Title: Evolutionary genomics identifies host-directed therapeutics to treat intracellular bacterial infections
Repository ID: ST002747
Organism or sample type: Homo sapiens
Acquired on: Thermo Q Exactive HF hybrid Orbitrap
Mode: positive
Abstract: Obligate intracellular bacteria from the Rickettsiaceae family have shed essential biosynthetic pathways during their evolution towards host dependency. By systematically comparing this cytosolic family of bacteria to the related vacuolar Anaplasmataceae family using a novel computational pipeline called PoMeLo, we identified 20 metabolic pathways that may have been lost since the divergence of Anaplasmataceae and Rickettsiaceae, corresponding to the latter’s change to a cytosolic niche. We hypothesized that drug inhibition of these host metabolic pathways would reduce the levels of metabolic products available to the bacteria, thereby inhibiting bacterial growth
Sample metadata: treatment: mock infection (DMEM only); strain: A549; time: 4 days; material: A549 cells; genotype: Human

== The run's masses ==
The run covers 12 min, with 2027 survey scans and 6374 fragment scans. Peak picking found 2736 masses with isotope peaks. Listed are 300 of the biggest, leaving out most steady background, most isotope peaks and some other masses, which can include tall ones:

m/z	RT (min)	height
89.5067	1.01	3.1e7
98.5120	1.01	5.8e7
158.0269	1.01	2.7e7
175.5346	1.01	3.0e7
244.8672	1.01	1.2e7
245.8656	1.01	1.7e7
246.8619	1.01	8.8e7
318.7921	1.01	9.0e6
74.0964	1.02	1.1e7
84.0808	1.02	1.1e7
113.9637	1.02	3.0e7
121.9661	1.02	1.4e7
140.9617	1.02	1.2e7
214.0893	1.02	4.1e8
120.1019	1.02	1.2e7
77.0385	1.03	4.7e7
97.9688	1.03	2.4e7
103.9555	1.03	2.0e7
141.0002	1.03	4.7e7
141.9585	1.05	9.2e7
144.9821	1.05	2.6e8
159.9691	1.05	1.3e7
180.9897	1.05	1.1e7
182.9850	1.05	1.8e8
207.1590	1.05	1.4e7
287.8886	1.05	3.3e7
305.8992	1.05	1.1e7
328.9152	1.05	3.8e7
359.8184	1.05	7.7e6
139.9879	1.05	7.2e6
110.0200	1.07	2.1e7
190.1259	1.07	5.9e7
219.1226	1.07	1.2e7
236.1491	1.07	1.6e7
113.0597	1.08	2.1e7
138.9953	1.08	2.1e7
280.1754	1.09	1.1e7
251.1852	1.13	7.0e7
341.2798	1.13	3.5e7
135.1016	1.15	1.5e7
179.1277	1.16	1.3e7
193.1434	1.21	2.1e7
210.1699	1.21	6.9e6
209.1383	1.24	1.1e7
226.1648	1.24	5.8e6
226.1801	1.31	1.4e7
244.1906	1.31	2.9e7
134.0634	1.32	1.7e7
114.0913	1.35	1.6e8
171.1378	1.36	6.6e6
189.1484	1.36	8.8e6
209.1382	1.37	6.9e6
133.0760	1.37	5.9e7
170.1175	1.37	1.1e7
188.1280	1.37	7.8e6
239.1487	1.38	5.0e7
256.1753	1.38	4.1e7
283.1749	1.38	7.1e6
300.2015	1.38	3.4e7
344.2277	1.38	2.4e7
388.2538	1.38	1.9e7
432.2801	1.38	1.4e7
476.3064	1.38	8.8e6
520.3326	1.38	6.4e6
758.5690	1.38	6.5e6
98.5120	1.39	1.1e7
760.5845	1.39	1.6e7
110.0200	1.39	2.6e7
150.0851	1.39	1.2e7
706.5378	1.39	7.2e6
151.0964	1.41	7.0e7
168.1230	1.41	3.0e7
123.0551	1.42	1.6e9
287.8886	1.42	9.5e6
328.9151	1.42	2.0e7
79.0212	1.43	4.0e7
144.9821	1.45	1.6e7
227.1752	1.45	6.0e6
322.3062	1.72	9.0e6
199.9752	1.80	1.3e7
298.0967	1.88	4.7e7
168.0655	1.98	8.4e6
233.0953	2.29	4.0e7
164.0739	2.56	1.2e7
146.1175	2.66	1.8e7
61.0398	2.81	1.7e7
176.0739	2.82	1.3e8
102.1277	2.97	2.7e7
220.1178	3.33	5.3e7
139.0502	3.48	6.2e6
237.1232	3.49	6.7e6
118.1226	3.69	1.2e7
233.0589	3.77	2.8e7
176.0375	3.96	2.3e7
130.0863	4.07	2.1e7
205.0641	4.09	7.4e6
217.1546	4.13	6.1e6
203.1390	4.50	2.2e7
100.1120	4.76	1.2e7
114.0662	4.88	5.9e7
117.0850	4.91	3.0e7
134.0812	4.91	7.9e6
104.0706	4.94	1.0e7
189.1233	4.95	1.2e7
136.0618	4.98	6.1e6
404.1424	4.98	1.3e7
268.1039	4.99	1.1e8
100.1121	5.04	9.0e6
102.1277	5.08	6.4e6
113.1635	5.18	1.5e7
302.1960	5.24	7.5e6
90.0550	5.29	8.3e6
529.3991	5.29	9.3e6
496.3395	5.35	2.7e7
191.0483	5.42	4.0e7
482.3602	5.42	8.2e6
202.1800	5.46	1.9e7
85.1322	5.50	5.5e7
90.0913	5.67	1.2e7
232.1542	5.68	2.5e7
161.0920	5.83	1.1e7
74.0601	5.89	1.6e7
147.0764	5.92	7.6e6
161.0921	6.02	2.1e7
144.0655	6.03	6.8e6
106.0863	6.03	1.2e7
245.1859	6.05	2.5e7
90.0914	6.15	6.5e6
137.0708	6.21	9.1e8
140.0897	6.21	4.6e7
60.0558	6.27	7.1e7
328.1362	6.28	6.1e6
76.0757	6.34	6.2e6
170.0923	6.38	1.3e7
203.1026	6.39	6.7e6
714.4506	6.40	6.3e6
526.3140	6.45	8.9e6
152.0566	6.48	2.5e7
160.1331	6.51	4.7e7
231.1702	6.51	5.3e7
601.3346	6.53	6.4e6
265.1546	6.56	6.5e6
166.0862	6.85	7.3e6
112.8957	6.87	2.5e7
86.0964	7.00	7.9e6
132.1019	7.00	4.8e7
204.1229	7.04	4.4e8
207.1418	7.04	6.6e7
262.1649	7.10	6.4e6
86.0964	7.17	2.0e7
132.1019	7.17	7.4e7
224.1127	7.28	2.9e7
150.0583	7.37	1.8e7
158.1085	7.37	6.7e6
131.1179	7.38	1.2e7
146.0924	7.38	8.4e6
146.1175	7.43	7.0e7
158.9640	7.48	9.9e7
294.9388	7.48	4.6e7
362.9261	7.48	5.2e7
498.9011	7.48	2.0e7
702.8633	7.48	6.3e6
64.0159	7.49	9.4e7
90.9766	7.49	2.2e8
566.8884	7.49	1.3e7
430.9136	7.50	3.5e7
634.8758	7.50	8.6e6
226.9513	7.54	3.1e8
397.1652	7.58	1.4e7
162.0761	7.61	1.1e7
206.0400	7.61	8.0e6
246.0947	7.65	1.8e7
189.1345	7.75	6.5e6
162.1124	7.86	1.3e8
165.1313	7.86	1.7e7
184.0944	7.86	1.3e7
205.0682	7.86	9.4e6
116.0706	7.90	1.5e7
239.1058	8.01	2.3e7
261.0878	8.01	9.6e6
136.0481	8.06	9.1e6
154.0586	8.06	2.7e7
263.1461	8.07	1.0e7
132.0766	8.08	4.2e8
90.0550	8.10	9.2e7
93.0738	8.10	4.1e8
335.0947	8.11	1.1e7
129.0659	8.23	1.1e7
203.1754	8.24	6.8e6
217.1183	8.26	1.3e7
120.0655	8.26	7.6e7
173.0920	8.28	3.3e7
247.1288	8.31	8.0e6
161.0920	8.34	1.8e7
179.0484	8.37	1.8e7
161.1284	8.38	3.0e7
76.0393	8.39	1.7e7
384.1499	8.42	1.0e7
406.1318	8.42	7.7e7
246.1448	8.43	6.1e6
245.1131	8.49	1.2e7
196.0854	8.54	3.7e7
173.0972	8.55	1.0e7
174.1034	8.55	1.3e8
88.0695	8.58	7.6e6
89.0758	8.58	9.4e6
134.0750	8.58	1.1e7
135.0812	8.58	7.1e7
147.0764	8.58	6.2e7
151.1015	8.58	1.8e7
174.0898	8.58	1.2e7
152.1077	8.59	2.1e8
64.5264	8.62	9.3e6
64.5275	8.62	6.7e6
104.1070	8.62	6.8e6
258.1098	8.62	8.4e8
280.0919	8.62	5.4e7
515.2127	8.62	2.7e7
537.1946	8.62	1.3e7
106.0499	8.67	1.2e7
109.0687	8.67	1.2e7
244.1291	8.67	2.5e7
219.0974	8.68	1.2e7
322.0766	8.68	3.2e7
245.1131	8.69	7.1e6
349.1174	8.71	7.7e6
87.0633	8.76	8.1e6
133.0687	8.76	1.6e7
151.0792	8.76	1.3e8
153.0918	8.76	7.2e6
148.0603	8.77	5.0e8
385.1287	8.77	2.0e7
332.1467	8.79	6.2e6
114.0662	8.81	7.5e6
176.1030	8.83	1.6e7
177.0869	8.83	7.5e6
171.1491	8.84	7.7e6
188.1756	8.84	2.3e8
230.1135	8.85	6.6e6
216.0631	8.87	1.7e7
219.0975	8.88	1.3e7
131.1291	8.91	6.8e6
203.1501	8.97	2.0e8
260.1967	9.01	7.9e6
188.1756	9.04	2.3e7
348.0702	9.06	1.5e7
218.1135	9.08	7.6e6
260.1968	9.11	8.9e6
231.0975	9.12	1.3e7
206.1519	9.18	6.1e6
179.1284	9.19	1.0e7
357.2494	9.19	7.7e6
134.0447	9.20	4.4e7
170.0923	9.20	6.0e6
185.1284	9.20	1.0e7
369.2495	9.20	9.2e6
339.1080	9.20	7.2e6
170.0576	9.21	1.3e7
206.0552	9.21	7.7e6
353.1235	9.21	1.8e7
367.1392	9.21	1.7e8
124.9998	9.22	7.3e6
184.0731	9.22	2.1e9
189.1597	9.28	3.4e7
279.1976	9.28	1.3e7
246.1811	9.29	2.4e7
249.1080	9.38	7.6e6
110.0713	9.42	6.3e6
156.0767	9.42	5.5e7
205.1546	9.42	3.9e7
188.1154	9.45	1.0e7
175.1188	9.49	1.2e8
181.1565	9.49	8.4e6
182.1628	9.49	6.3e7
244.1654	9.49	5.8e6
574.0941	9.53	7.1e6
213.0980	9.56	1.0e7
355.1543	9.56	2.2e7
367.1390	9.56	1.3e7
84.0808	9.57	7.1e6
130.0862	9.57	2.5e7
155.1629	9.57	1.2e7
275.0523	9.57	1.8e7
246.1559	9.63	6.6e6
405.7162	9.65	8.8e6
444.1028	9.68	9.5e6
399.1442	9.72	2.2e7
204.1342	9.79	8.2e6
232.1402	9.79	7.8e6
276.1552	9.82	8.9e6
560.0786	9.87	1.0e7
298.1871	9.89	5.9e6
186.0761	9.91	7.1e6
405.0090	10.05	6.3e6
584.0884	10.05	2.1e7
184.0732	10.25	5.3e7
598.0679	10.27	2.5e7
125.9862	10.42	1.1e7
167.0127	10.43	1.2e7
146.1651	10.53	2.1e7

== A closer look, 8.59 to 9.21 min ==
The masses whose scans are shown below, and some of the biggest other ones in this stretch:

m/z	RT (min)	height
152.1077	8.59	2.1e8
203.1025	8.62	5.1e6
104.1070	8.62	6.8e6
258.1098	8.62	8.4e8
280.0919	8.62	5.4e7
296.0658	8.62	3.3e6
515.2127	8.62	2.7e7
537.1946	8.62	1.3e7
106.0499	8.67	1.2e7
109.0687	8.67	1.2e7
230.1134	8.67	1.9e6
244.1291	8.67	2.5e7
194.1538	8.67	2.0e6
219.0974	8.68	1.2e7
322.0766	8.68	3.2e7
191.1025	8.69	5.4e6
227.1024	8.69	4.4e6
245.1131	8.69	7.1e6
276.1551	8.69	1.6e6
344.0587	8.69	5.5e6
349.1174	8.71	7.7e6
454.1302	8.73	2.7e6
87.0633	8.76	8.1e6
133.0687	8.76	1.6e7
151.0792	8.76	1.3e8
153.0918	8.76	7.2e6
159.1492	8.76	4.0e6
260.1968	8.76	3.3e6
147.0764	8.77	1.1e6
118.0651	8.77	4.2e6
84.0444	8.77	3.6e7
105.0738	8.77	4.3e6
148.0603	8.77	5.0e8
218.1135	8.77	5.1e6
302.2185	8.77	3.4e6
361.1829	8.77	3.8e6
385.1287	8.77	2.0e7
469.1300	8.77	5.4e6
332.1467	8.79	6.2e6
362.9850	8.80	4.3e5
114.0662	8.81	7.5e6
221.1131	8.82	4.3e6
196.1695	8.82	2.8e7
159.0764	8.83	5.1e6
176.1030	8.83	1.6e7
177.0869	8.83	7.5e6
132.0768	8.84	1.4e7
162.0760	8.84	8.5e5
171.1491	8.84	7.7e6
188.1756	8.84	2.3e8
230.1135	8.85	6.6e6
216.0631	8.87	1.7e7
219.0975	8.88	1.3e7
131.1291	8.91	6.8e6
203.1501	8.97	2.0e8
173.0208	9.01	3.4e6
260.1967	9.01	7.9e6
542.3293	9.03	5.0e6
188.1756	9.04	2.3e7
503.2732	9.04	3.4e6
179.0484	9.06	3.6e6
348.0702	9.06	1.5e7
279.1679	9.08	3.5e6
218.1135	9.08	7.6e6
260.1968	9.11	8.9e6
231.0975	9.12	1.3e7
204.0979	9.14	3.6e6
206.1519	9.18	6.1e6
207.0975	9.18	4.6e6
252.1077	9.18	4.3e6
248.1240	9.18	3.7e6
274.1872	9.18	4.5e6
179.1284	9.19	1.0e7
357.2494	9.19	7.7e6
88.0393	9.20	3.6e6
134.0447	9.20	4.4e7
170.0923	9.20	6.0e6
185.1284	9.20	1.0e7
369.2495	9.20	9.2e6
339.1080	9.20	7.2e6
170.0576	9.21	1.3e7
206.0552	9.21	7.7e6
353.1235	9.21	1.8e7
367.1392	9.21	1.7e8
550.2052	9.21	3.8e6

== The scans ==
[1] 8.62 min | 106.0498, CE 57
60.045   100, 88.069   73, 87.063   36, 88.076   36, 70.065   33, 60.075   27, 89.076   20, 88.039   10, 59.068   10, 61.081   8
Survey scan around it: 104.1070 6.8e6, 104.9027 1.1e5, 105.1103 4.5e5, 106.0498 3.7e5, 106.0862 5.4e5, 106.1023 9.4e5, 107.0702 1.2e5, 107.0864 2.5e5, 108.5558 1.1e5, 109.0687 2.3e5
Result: Ion C3H8NO3+, likely [M+H]+ of C3H7NO3; structure open. Much of the strong signal is not assigned to this ion. The spectrum may be mixed.

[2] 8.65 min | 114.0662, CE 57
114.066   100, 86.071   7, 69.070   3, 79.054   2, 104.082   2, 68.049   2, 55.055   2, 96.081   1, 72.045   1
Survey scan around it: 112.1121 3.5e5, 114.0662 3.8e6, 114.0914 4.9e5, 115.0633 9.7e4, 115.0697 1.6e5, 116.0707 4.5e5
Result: [M+H]+ of C4H7N3O; a weak lead is Creatinine, CN1CC(=O)NC1=N or something close to it.

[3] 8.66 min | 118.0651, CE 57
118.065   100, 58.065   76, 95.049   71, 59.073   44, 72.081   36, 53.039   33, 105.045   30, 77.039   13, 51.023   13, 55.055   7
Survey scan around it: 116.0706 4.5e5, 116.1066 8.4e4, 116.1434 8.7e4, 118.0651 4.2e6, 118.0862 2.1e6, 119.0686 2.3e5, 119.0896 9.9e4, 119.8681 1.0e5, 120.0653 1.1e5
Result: The ion is C8H8N+.

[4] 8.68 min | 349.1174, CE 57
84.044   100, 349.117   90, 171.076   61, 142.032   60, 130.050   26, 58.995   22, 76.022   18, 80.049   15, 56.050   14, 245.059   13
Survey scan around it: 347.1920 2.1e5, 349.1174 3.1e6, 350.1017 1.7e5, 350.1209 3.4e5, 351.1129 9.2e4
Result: Ion C12H21N4O6S+, likely [M+H]+ of C12H20N4O6S; structure open. Confidence 0.91. Likely class: Carboxylic acids and derivatives.
Assigned peaks: 349.117 precursor; 245.059 C9H13N2O4S+; 171.076 C7H11N2O3+; 142.032 C6H8NOS+; 130.050 C5H8NO3+; 84.044 C4H6NO+; 80.049 C5H6N+; 76.022 C2H6NS+; 58.995 C2H3S+; 56.050 C3H6N+

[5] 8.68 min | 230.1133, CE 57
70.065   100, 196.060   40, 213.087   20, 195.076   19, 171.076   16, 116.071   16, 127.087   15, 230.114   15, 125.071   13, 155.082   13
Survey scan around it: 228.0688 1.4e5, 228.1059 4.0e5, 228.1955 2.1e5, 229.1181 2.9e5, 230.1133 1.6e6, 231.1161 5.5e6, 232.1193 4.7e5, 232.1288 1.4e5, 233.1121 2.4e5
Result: Losses from the precursor: NH3 to 213.087, H2O + NH3 to 195.076, C2H5NO2 to 155.082. By mass alone: 155.082 C7H11N2O2+, 127.087 C6H11N2O+, 125.071 C6H9N2O+, 116.071 C5H10NO2+, 70.065 C4H8N+. Often a marker: 70.065 (proline immonium); isomers are possible.

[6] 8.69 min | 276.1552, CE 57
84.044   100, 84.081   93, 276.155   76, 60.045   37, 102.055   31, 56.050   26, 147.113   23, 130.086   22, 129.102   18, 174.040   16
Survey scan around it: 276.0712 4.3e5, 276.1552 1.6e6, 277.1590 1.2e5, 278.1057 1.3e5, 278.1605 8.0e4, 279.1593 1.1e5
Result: Ion C11H22N3O5+, likely [M+H]+ of C11H21N3O5; structure open. Confidence 0.84. Likely class: Carboxylic acids and derivatives.
Assigned peaks: 276.155 precursor; 174.040 C6H8NO5+; 147.113 C6H15N2O2+; 130.086 C6H12NO2+; 129.102 C6H13N2O+; 102.055 C4H8NO2+; 84.081 C5H10N+; 84.044 C4H6NO+; 60.045 C2H6NO+; 56.050 C3H6N+
Ranked candidates for C11H21N3O5 [M+H]+: gamma-Glutamyllysine, NCCCCC(NC(=O)CCC(N)C(=O)O)C(=O)O: 34%; lysylglutamic acid, NCCCCC(N)C(=O)NC(CCC(=O)O)C(=O)O: 18%; H-Glu-Lys-OH, NCCCCC(NC(=O)C(N)CCC(=O)O)C(=O)O: 5%; NC(CCCCNC(=O)CCC(N)C(=O)O)C(=O)O: 3%; not listed: 40%

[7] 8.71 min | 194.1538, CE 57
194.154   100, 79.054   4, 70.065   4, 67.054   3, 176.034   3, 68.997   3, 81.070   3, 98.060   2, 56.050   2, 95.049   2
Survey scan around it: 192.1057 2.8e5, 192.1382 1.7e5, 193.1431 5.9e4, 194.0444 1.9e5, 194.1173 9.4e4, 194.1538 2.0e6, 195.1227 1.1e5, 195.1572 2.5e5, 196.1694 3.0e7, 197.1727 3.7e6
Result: The ion is C12H20NO+. Confidence 0.98.
Assigned peaks: 194.154 precursor; 98.060 C5H8NO+ loss of C7H12; 95.049 C6H7O+ loss of C6H13N; 81.070 C6H9+; 79.054 C6H7+; 70.065 C4H8N+; 67.054 C5H7+; 56.050 C3H6N+

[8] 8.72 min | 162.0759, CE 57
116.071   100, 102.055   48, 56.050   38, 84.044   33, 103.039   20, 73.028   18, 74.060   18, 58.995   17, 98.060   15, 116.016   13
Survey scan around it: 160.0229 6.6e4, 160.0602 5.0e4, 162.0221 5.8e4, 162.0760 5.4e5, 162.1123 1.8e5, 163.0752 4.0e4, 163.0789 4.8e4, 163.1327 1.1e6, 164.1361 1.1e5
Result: Ion C6H12NO4+, likely [M+H]+ of C6H11NO4; structure open. Confidence 0.96. Likely class: Carboxylic acids and derivatives.
Assigned peaks: 116.071 C5H10NO2+ loss of CH2O2; 103.039 C4H7O3+ loss of C2H5NO; 102.055 C4H8NO2+ loss of C2H4O2; 98.060 C5H8NO+ loss of CH2O2 + H2O; 84.044 C4H6NO+ loss of C2H6O3; 74.060 C3H8NO+ loss of C3H4O3; 73.028 C3H5O2+ loss of C3H7NO2; 56.050 C3H6N+

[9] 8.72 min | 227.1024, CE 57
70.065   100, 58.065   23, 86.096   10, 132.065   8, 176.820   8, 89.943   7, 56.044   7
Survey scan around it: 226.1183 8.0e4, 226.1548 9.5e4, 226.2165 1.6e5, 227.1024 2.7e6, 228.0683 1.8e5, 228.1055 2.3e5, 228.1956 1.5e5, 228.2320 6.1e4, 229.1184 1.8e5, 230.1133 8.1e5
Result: The ion is C10H15N2O4+. Confidence 0.98.
Assigned peaks: 132.065 C5H10NO3+ loss of C5H5NO; 86.096 C5H12N+; 70.065 C4H8N+; 58.065 C3H8N+

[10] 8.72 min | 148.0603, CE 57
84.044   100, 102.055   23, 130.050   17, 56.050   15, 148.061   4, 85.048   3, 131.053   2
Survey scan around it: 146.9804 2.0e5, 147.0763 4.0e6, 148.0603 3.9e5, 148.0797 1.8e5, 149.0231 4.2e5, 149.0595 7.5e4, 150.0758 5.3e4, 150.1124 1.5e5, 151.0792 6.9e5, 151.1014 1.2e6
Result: The ion is C5H10NO4+. Confidence 1.00. Likely class: Carboxylic acids and derivatives.
Assigned peaks: 148.061 precursor; 130.050 C5H8NO3+ loss of H2O; 102.055 C4H8NO2+ loss of CH2O2; 84.044 C4H6NO+ loss of CH2O2 + H2O; 56.050 C3H6N+ loss of C2H4O4

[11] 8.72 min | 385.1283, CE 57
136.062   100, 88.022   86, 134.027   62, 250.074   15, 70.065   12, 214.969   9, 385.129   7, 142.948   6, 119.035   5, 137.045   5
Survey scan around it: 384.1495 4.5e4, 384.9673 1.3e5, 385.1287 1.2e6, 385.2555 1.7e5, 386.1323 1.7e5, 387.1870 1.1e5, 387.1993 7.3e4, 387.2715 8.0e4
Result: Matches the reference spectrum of S-adenosylhomocysteine. Formula C14H20N6O5S, ion [M+H]+, structure Nc1ncnc2c1ncn2C1OC(CSCCC(N)C(=O)O)C(O)C1O. Belongs to Nucleosides, nucleotides, and analogues > 5-deoxyribonucleosides.
Assigned peaks: 385.129 precursor; 250.074 C9H16NO5S+; 136.062 C5H6N5+ protonated adenine; 134.027 C4H8NO2S+; 119.035 C5H3N4+; 88.022 C3H6NS+

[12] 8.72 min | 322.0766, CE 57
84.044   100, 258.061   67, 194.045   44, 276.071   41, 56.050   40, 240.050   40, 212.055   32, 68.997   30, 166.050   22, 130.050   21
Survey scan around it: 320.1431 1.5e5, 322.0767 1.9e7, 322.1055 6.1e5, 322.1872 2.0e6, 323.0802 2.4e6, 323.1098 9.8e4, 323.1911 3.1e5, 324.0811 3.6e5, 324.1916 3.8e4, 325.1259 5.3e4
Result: Ion C11H16NO10+, likely [M+H]+ of C11H15NO10; structure open. Confidence 0.98. Likely class: Carboxylic acids and derivatives.
Assigned peaks: 276.071 C10H14NO8+ loss of CH2O2; 258.061 C10H12NO7+ loss of CH2O2 + H2O; 240.050 C10H10NO6+; 212.055 C9H10NO5+; 194.045 C9H8NO4+; 166.050 C8H8NO3+; 130.050 C5H8NO3+; 84.044 C4H6NO+; 68.997 C3HO2+; 56.050 C3H6N+
Ranked candidates for C11H15NO10 [M+H]+: O=C(O)CCC(NC(=O)CC(O)(CC(=O)O)C(=O)O)C(=O)O: 37%; O=C(O)CCC(NC(=O)C(O)(CC(=O)O)CC(=O)O)C(=O)O: 11%; NC(CCC(=O)O)C(=O)OC(CC(=O)O)(CC(=O)O)C(=O)O: 6%; not listed: 46%

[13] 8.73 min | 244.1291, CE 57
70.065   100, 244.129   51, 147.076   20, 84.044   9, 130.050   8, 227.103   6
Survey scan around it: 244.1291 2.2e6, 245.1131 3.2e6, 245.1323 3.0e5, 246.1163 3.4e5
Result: [M+H]+ of C10H17N3O4; probably Pro-Gln, NC(=O)CCC(NC(=O)C1CCCN1)C(=O)O or a near isomer. Confidence 0.83. Likely class: Carboxylic acids and derivatives.
Assigned peaks: 244.129 precursor; 227.103 C10H15N2O4+ loss of NH3; 147.076 C5H11N2O3+ loss of C5H7NO; 130.050 C5H8NO3+; 84.044 C4H6NO+; 70.065 C4H8N+

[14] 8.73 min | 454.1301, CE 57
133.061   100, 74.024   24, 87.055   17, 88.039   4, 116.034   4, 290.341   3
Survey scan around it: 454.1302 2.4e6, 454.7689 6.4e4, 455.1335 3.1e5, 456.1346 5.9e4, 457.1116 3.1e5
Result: Level 4: C15H23N3O13 | [M+H]+.
Assigned peaks: 133.061 C4H9N2O3+; 88.039 C3H6NO2+; 87.055 C3H7N2O+; 74.024 C2H4NO2+

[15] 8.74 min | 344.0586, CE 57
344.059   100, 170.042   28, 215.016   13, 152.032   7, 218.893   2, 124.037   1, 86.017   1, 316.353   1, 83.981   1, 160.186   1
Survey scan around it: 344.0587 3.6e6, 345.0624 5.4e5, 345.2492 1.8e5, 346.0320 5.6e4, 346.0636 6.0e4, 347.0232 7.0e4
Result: Comes out with scan 12, and the two masses fit one molecule, C11H15NO10, as [M+H]+ there and [M+Na]+ here. The ion is then C11H15NNaO10+.
Assigned peaks: 344.059 precursor; 215.016 C6H8NaO7+; 170.042 C5H9NNaO4+; 152.032 C5H7NNaO3+; 124.037 C4H7NNaO2+
Ranked candidates for C11H15NO10 [M+Na]+: O=C(O)CCC(NC(=O)CC(O)(CC(=O)O)C(=O)O)C(=O)O: 16%; O=C(O)CCC(NC(=O)C(O)(CC(=O)O)CC(=O)O)C(=O)O: 5%; NC(CCC(=O)OC(CC(=O)O)(CC(=O)O)C(=O)O)C(=O)O: 5%; NC(CCC(=O)O)C(=O)OC(CC(=O)O)(CC(=O)O)C(=O)O: 4%; not listed: 70%

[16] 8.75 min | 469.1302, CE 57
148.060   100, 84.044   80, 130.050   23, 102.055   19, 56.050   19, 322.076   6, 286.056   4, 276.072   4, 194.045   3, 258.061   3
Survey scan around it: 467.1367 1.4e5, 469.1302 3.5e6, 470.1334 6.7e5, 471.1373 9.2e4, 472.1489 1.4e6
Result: Ranked ion formulas (unconfirmed): C16H25N2O14+ 0.80. Top candidate: [M+H]+ of C16H24N2O14. Assuming C16H25N2O14+: assigned ions: 322.076 C11H16NO10+, 148.060 C5H10NO4+, 130.050 C5H8NO3+, 102.055 C4H8NO2+, 84.044 C4H6NO+, 56.050 C3H6N+.

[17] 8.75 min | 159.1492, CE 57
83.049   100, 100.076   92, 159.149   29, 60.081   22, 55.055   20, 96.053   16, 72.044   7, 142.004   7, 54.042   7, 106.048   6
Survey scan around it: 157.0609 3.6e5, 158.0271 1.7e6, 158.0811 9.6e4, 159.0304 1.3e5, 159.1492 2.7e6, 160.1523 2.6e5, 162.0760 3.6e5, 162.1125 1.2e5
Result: The ion is C8H19N2O+. Confidence 1.00.
Assigned peaks: 159.149 precursor; 100.076 C5H10NO+ loss of C3H9N; 83.049 C5H7O+; 72.044 C3H6NO+ loss of C5H13N; 60.081 C3H10N+ loss of C5H9NO; 55.055 C4H7+
Ranked candidates for C8H19N2O [M]+: (5-amino-5-oxopentyl)-trimethylazanium, C[N+](C)(C)CCCCC(N)=O: 7%; (5-amino-5-oxopentan-2-yl)-trimethylazanium, CC(CCC(N)=O)[N+](C)(C)C: 4%; CC(CC(N)=O)C[N+](C)(C)C (in silico): 3%; not listed: 86%

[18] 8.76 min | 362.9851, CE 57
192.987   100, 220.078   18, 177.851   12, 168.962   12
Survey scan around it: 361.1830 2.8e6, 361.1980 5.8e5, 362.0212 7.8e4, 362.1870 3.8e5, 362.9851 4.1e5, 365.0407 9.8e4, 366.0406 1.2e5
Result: The ion is C6H14NaO12P2+. Confidence 0.92.
Assigned peaks: 192.987 C3H7NaO6P+

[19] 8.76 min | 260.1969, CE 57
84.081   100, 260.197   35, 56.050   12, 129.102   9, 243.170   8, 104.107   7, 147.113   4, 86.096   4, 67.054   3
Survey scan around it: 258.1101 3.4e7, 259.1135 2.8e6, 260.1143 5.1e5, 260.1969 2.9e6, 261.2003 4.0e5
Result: Level 2: H-Lys-Leu-OH | C12H25N3O3 | [M+H]+ | CC(C)CC(NC(=O)C(N)CCCCN)C(=O)O Isomers are not excluded. Class: Carboxylic acids and derivatives.
Assigned peaks: 260.197 precursor; 243.170 C12H23N2O3+ loss of NH3; 147.113 C6H15N2O2+; 129.102 C6H13N2O+; 86.096 C5H12N+; 84.081 C5H10N+; 67.054 C5H7+; 56.050 C3H6N+

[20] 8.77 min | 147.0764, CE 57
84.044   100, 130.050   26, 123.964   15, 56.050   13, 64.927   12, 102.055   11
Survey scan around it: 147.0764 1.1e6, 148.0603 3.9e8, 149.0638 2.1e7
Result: The ion is C5H11N2O3+. Confidence 1.00. Likely class: Carboxylic acids and derivatives.
Assigned peaks: 130.050 C5H8NO3+ loss of NH3; 102.055 C4H8NO2+ loss of CH3NO; 84.044 C4H6NO+ loss of CH5NO2; 56.050 C3H6N+ loss of C2H5NO3

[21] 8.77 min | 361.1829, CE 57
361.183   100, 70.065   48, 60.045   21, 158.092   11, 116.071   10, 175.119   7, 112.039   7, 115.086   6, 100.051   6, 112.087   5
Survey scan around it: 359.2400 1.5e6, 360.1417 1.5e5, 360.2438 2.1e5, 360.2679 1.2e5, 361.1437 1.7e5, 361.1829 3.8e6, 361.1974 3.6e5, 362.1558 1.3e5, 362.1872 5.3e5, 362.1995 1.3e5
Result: Ion C13H25N6O6+, likely [M+H]+ of C13H24N6O6; structure open. Confidence 0.96. Likely class: Polypeptides.
Assigned peaks: 361.183 precursor; 175.119 C6H15N4O2+; 158.092 C6H12N3O2+; 116.071 C5H10NO2+; 115.086 C5H11N2O+; 112.087 C5H10N3+; 112.039 C5H6NO2+; 100.051 C3H6N3O+; 70.065 C4H8N+; 60.045 C2H6NO+

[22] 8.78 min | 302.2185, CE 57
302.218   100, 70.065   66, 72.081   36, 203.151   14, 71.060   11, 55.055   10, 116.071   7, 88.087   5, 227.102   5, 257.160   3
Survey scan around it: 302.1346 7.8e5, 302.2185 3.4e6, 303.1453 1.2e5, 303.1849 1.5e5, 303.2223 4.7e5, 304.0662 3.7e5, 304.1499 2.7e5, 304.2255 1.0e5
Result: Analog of Valylarginine (CC(C)C(N)C(=O)NC(CCCN=C(N)N)C(=O)O); mass difference +28.0313, +C2H4. (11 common, 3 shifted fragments) Formula C13H27N5O3, [M+H]+. The scaffold is a hypothesis.
Assigned peaks: 302.218 precursor; 257.160 C11H21N4O3+ loss of C2H7N; 203.151 C8H19N4O2+ loss of C5H9NO; 116.071 C5H10NO2+; 88.087 C3H10N3+; 72.081 C4H10N+; 70.065 C4H8N+; 55.055 C4H7+

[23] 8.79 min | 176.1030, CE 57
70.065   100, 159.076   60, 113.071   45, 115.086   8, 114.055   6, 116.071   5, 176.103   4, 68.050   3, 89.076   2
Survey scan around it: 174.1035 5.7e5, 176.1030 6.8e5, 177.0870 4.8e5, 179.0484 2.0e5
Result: Putatively Citrulline (C6H13N3O3, [M+H]+): NC(=O)NCCCC(N)C(=O)O. (Organic acids and derivatives > Carboxylic acids and derivatives).
Assigned peaks: 176.103 precursor; 159.076 C6H11N2O3+ loss of NH3; 116.071 C5H10NO2+ loss of CH4N2O; 115.086 C5H11N2O+ loss of CH3NO2; 114.055 C5H8NO2+ loss of CH6N2O; 113.071 C5H9N2O+ loss of CH5NO2; 70.065 C4H8N+

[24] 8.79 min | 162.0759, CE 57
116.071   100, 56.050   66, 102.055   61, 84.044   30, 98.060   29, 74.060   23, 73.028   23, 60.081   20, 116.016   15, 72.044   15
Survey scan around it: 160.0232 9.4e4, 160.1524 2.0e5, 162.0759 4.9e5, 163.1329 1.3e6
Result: Ion C6H12NO4+, likely [M+H]+ of C6H11NO4; structure open. Confidence 0.96. Likely class: Carboxylic acids and derivatives.
Assigned peaks: 116.071 C5H10NO2+ loss of CH2O2; 102.055 C4H8NO2+ loss of C2H4O2; 98.060 C5H8NO+ loss of CH2O2 + H2O; 84.044 C4H6NO+ loss of C2H6O3; 74.060 C3H8NO+ loss of C3H4O3; 73.028 C3H5O2+ loss of C3H7NO2; 72.044 C3H6NO+ loss of C3H6O3; 60.081 C3H10N+; 56.050 C3H6N+

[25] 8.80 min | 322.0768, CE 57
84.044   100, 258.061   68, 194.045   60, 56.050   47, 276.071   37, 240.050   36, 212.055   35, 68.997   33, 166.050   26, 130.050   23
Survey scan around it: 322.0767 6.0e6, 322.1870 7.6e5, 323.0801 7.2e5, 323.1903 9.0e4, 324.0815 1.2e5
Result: Ion C11H16NO10+, likely [M+H]+ of C11H15NO10; structure open. Confidence 0.98. Likely class: Carboxylic acids and derivatives.
Assigned peaks: 276.071 C10H14NO8+ loss of CH2O2; 258.061 C10H12NO7+ loss of CH2O2 + H2O; 240.050 C10H10NO6+; 212.055 C9H10NO5+; 194.045 C9H8NO4+; 166.050 C8H8NO3+; 130.050 C5H8NO3+; 84.044 C4H6NO+; 68.997 C3HO2+; 56.050 C3H6N+
Ranked candidates for C11H15NO10 [M+H]+: O=C(O)CCC(NC(=O)CC(O)(CC(=O)O)C(=O)O)C(=O)O: 37%; O=C(O)CCC(NC(=O)C(O)(CC(=O)O)CC(=O)O)C(=O)O: 11%; NC(CCC(=O)O)C(=O)OC(CC(=O)O)(CC(=O)O)C(=O)O: 6%; not listed: 46%

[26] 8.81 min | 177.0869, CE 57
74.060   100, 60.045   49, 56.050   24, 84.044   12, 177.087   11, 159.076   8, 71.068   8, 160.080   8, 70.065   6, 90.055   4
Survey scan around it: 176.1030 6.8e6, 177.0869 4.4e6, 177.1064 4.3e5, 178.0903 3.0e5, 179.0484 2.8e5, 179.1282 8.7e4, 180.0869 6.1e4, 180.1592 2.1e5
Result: Ion C6H13N2O4+, likely [M+H]+ of C6H12N2O4; structure open. Confidence 0.98. Likely class: Carboxylic acids and derivatives.
Assigned peaks: 177.087 precursor; 159.076 C6H11N2O3+ loss of H2O; 90.055 C3H8NO2+ loss of C3H5NO2; 84.044 C4H6NO+ loss of C2H7NO3; 74.060 C3H8NO+; 70.065 C4H8N+; 60.045 C2H6NO+; 56.050 C3H6N+
Ranked candidates for C6H12N2O4 [M+H]+: H-ser-ala-oh, CC(NC(=O)C(N)CO)C(=O)O: 59%; not listed: 41%

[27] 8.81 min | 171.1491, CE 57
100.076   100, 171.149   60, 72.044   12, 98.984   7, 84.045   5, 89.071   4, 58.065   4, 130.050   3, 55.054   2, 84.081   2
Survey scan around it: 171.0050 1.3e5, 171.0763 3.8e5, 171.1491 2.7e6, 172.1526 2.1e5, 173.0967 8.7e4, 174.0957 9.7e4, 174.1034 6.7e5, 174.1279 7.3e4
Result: The ion is C9H19N2O+. Confidence 1.00.
Assigned peaks: 171.149 precursor; 100.076 C5H10NO+ loss of C4H9N; 89.071 C3H9N2O+ loss of C6H10; 84.045 C4H6NO+ loss of C5H13N; 72.044 C3H6NO+ loss of C6H13N; 58.065 C3H8N+

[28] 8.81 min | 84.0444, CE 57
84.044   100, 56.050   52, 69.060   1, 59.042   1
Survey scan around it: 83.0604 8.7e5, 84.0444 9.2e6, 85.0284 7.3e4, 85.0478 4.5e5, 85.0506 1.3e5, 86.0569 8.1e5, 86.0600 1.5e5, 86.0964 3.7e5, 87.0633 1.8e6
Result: The ion is C4H6NO+. May be an in-source fragment. Confidence 0.96.
Assigned peaks: 84.044 precursor; 56.050 C3H6N+ loss of CO

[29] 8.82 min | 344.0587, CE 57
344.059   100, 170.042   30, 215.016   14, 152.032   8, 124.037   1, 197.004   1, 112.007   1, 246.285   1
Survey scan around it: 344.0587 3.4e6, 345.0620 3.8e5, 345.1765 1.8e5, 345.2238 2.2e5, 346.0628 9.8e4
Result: Appears at about the same time as scan 12, and the two masses fit one molecule, C11H15NO10, as [M+H]+ there and [M+Na]+ here. So this ion is probably C11H15NNaO10+.
Assigned peaks: 344.059 precursor; 215.016 C6H8NaO7+; 170.042 C5H9NNaO4+; 152.032 C5H7NNaO3+; 124.037 C4H7NNaO2+
Ranked candidates for C11H15NO10 [M+Na]+: O=C(O)CCC(NC(=O)CC(O)(CC(=O)O)C(=O)O)C(=O)O: 16%; O=C(O)CCC(NC(=O)C(O)(CC(=O)O)CC(=O)O)C(=O)O: 5%; NC(CCC(=O)OC(CC(=O)O)(CC(=O)O)C(=O)O)C(=O)O: 5%; NC(CCC(=O)O)C(=O)OC(CC(=O)O)(CC(=O)O)C(=O)O: 4%; not listed: 70%

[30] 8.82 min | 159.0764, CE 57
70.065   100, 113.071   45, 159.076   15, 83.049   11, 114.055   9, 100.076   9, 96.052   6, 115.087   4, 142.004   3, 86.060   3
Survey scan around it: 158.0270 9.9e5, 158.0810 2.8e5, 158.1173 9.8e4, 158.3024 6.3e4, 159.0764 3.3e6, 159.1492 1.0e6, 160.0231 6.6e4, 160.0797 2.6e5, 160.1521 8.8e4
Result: Elutes with scan 23, and the two masses fit one molecule, C6H13N3O3, as [M+H]+ there and [M+H-NH3]+ here. The ion is then C6H11N2O3+.
Assigned peaks: 159.076 precursor; 115.087 C5H11N2O+ loss of CO2; 114.055 C5H8NO2+ loss of CH3NO; 113.071 C5H9N2O+ loss of CH2O2; 86.060 C4H8NO+ loss of C2H3NO2; 70.065 C4H8N+ loss of C2H3NO3

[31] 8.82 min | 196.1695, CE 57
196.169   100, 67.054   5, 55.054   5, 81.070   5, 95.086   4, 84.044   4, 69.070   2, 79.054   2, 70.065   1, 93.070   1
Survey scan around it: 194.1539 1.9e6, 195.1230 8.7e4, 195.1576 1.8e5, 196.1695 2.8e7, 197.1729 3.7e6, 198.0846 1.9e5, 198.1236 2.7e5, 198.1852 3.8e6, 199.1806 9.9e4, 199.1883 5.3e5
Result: Ion C12H22NO+, likely [M+H]+ of C12H21NO; structure open. Confidence 0.75.
Assigned peaks: 196.169 precursor; 95.086 C7H11+; 93.070 C7H9+; 84.044 C4H6NO+; 81.070 C6H9+; 79.054 C6H7+; 70.065 C4H8N+; 69.070 C5H9+; 67.054 C5H7+; 55.054 C4H7+
Ranked candidates for C12H21NO [M+H]+: 5-[(E)-oct-1-enyl]pyrrolidin-2-one, CCCCCCC=CC1CCC(=O)N1: 17%; not listed: 83%

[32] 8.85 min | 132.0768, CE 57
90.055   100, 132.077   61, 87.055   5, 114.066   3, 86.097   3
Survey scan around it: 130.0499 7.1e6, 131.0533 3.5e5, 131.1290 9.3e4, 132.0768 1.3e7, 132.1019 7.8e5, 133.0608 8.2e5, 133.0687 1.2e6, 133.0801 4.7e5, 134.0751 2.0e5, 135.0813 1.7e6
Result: Putatively Creatine (C4H9N3O2, [M+H]+): CN(CC(=O)O)C(=N)N. Compound class: Organic acids and derivatives / Carboxylic acids and derivatives.
Assigned peaks: 132.077 precursor; 114.066 C4H8N3O+ loss of H2O; 90.055 C3H8NO2+ loss of CH2N2; 87.055 C3H7N2O+ loss of CH3NO

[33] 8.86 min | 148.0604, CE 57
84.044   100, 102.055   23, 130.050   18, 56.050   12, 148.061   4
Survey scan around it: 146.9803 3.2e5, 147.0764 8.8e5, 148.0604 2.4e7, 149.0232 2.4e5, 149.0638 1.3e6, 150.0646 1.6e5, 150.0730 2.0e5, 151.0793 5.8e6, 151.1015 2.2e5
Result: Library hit: glutamic acid; C5H9NO4; [M+H]+; NC(CCC(=O)O)C(=O)O. Compound class: Organic acids and derivatives / Carboxylic acids and derivatives.
Assigned peaks: 148.061 precursor; 130.050 C5H8NO3+ loss of H2O; 102.055 C4H8NO2+ loss of CH2O2; 84.044 C4H6NO+ loss of CH2O2 + H2O; 56.050 C3H6N+ loss of C2H4O4

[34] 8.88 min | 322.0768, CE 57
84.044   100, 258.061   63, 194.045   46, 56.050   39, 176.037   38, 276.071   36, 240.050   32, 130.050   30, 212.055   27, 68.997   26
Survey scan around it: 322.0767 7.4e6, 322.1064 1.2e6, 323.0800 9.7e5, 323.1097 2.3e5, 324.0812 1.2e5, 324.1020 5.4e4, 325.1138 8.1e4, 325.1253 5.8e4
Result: Ion C11H16NO10+, likely [M+H]+ of C11H15NO10; structure open. Confidence 0.98. Likely class: Carboxylic acids and derivatives.
Assigned peaks: 276.071 C10H14NO8+ loss of CH2O2; 258.061 C10H12NO7+ loss of CH2O2 + H2O; 240.050 C10H10NO6+; 212.055 C9H10NO5+; 194.045 C9H8NO4+; 130.050 C5H8NO3+; 84.044 C4H6NO+; 68.997 C3HO2+; 56.050 C3H6N+
Ranked candidates for C11H15NO10 [M+H]+: O=C(O)CCC(NC(=O)CC(O)(CC(=O)O)C(=O)O)C(=O)O: 37%; O=C(O)CCC(NC(=O)C(O)(CC(=O)O)CC(=O)O)C(=O)O: 11%; NC(CCC(=O)O)C(=O)OC(CC(=O)O)(CC(=O)O)C(=O)O: 6%; not listed: 46%

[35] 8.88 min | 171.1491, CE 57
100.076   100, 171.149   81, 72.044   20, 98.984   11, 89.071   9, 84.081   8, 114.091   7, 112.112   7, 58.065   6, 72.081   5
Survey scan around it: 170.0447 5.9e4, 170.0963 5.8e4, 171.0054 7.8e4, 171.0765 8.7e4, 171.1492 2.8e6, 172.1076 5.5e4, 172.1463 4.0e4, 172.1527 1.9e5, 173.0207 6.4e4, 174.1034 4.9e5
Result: The ion is C9H19N2O+. Confidence 1.00.
Assigned peaks: 171.149 precursor; 114.091 C6H12NO+ loss of C3H7N; 112.112 C7H14N+ loss of C2H5NO; 100.076 C5H10NO+ loss of C4H9N; 89.071 C3H9N2O+ loss of C6H10; 84.081 C5H10N+ loss of C4H9NO; 72.081 C4H10N+ loss of C5H9NO; 72.044 C3H6NO+ loss of C6H13N; 58.065 C3H8N+

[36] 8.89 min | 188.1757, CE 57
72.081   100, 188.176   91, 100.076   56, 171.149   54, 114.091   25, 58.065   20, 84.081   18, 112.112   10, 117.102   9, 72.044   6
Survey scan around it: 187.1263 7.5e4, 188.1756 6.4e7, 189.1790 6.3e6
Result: N1-Acetylspermidine, C9H21N3O, [M+H]+, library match (level 2). SMILES CC(=O)NCCCNCCCCN. (Organic acids and derivatives / Carboximidic acids and derivatives).
Assigned peaks: 188.176 precursor; 171.149 C9H19N2O+ loss of NH3; 117.102 C5H13N2O+ loss of C4H9N; 114.091 C6H12NO+ loss of C3H10N2; 112.112 C7H14N+ loss of C2H8N2O; 100.076 C5H10NO+ loss of C4H12N2; 84.081 C5H10N+; 72.081 C4H10N+; 72.044 C3H6NO+; 58.065 C3H8N+

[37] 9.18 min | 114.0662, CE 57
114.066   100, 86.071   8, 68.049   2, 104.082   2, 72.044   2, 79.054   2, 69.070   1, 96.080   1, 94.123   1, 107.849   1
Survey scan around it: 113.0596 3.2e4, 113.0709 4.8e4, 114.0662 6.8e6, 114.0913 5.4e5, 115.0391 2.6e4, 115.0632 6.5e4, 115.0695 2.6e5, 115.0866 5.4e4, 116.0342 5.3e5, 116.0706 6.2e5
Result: [M+H]+ of C4H7N3O; a weak lead is Creatinine, CN1CC(=O)NC1=N or something close to it. Confidence 0.52. Likely class: Carboxylic acids and derivatives.
Assigned peaks: 114.066 precursor; 86.071 C3H8N3+ loss of CO; 72.044 C3H6NO+ loss of CH2N2
Ranked candidates: Creatinine, CN1CC(=O)NC1=N as [M+H]+: 46%; Creatine, CN(CC(=O)O)C(=N)N as [M+H-H2O]+: 7%; not listed: 47%

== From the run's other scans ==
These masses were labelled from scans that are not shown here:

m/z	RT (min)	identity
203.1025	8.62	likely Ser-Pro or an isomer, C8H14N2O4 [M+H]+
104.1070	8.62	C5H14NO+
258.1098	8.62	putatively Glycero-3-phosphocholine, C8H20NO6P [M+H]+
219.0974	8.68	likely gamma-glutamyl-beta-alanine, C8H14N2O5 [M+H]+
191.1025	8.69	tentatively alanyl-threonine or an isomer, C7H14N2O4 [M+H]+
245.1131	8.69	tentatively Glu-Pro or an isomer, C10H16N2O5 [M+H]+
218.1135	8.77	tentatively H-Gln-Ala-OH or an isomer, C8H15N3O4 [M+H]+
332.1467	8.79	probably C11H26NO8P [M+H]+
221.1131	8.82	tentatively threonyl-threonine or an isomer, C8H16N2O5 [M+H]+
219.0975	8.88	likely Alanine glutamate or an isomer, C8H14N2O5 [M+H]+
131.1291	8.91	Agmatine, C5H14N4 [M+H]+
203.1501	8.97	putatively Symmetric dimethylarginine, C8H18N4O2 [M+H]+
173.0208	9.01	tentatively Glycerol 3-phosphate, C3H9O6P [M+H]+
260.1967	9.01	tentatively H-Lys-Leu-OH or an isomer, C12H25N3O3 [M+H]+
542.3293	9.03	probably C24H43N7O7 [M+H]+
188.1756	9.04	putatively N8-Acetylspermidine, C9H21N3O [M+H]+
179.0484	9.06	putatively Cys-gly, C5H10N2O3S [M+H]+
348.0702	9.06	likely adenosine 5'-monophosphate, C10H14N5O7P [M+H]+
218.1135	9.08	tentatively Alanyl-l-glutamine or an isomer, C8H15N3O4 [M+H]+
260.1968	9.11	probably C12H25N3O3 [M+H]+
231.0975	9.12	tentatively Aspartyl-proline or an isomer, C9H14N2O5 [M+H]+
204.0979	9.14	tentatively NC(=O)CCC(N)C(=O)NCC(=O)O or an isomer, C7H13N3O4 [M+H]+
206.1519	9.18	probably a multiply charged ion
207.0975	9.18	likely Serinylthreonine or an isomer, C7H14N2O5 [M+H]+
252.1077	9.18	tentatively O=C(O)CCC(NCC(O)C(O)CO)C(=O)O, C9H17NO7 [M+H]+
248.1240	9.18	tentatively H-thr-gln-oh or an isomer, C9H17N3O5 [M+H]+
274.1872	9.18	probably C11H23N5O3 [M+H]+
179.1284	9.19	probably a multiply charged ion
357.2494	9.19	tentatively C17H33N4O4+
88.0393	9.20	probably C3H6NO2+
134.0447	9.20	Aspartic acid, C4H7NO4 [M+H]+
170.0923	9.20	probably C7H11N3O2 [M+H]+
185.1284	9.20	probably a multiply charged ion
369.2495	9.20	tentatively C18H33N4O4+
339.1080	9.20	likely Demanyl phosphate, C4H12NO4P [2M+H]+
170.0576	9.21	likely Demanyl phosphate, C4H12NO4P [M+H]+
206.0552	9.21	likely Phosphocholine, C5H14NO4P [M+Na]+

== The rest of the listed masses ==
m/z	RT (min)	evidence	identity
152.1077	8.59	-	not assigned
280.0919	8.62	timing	probably [M+Na]+ of the molecule that gives 258.1098 (putatively Glycero-3-phosphocholine)
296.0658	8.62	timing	probably [M+K]+ of the molecule that gives 258.1098 (putatively Glycero-3-phosphocholine)
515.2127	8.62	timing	probably [2M+H]+ of the molecule that gives 258.1098 (putatively Glycero-3-phosphocholine)
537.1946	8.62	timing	probably [2M+Na]+ of the molecule that gives 258.1098 (putatively Glycero-3-phosphocholine)
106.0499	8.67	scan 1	probably C3H7NO3 [M+H]+ (the spectrum may be mixed)
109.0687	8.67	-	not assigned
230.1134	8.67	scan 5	not assigned
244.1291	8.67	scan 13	likely Pro-Gln or an isomer, C10H17N3O4 [M+H]+
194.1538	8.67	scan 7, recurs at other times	C12H20NO+ (perhaps background, or a peak's tail)
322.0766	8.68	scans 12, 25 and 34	probably C11H15NO10 [M+H]+
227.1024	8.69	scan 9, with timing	probably [M+H-NH3]+ of the molecule that gives 244.1291 (likely Pro-Gln or an isomer)
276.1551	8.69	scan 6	probably C11H21N3O5 [M+H]+
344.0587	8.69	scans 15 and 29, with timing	probably [M+Na]+ of the molecule that gives 322.0766 (C11H15NO10)
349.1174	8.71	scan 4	probably C12H20N4O6S [M+H]+
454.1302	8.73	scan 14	probably C15H23N3O13 [M+H]+
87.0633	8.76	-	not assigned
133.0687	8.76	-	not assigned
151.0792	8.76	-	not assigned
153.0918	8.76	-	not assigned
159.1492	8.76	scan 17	C8H19N2O+
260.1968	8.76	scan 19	putatively H-Lys-Leu-OH or an isomer, C12H25N3O3 [M+H]+
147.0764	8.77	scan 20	C5H11N2O3+
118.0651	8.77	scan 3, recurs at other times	probably C8H8N+ (perhaps background, or a peak's tail)
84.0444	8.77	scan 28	C4H6NO+
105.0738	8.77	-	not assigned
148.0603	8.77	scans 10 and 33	putatively glutamic acid, C5H9NO4 [M+H]+
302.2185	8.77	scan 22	probably C13H27N5O3 [M+H]+
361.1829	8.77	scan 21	probably C13H24N6O6 [M+H]+
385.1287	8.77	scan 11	putatively S-adenosylhomocysteine, C14H20N6O5S [M+H]+
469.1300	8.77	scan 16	not assigned
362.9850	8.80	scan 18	C6H14NaO12P2+
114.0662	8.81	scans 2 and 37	tentatively Creatinine or an isomer, C4H7N3O [M+H]+
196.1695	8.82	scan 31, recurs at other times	probably C12H21NO [M+H]+ (perhaps background, or a peak's tail)
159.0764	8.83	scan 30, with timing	probably [M+H-NH3]+ of the molecule that gives 176.1030 (putatively Citrulline)
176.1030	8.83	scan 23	putatively Citrulline, C6H13N3O3 [M+H]+
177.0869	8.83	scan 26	probably C6H12N2O4 [M+H]+
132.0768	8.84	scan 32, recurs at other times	putatively Creatine, C4H9N3O2 [M+H]+ (perhaps background, or a peak's tail)
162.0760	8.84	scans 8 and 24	probably C6H11NO4 [M+H]+
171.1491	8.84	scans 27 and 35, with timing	probably [M+H-NH3]+ of the molecule that gives 188.1756 (putatively N1-Acetylspermidine)
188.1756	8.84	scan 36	putatively N1-Acetylspermidine, C9H21N3O [M+H]+
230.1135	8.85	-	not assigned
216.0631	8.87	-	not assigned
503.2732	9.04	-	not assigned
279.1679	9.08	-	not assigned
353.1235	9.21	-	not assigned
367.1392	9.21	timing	probably [2M+H]+ of the molecule that gives 206.0552 (likely Phosphocholine)
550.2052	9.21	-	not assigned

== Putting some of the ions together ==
- At 8.62 min, 5 masses probably come from one molecule, putatively Glycero-3-phosphocholine (C8H20NO6P): 258.1098 [M+H]+, 280.0919 [M+Na]+, 296.0658 [M+K]+, 515.2127 [2M+H]+ and 537.1946 [2M+Na]+.
- At 8.67 min, 2 masses probably come from one molecule, likely Pro-Gln or an isomer (C10H17N3O4): 244.1291 [M+H]+ and 227.1024 [M+H-NH3]+.
- At 8.68 min, 2 masses probably come from one molecule, C11H15NO10: 322.0766 [M+H]+ and 344.0587 [M+Na]+.
- At 8.83 min, 2 masses probably come from one molecule, putatively Citrulline (C6H13N3O3): 176.1030 [M+H]+ and 159.0764 [M+H-NH3]+.
- At 8.84 min, 2 masses probably come from one molecule, putatively N1-Acetylspermidine (C9H21N3O): 188.1756 [M+H]+ and 171.1491 [M+H-NH3]+.
- At 9.21 min, 2 masses probably come from one molecule, likely Phosphocholine (C5H14NO4P): 206.0552 [M+Na]+ and 367.1392 [2M+H]+.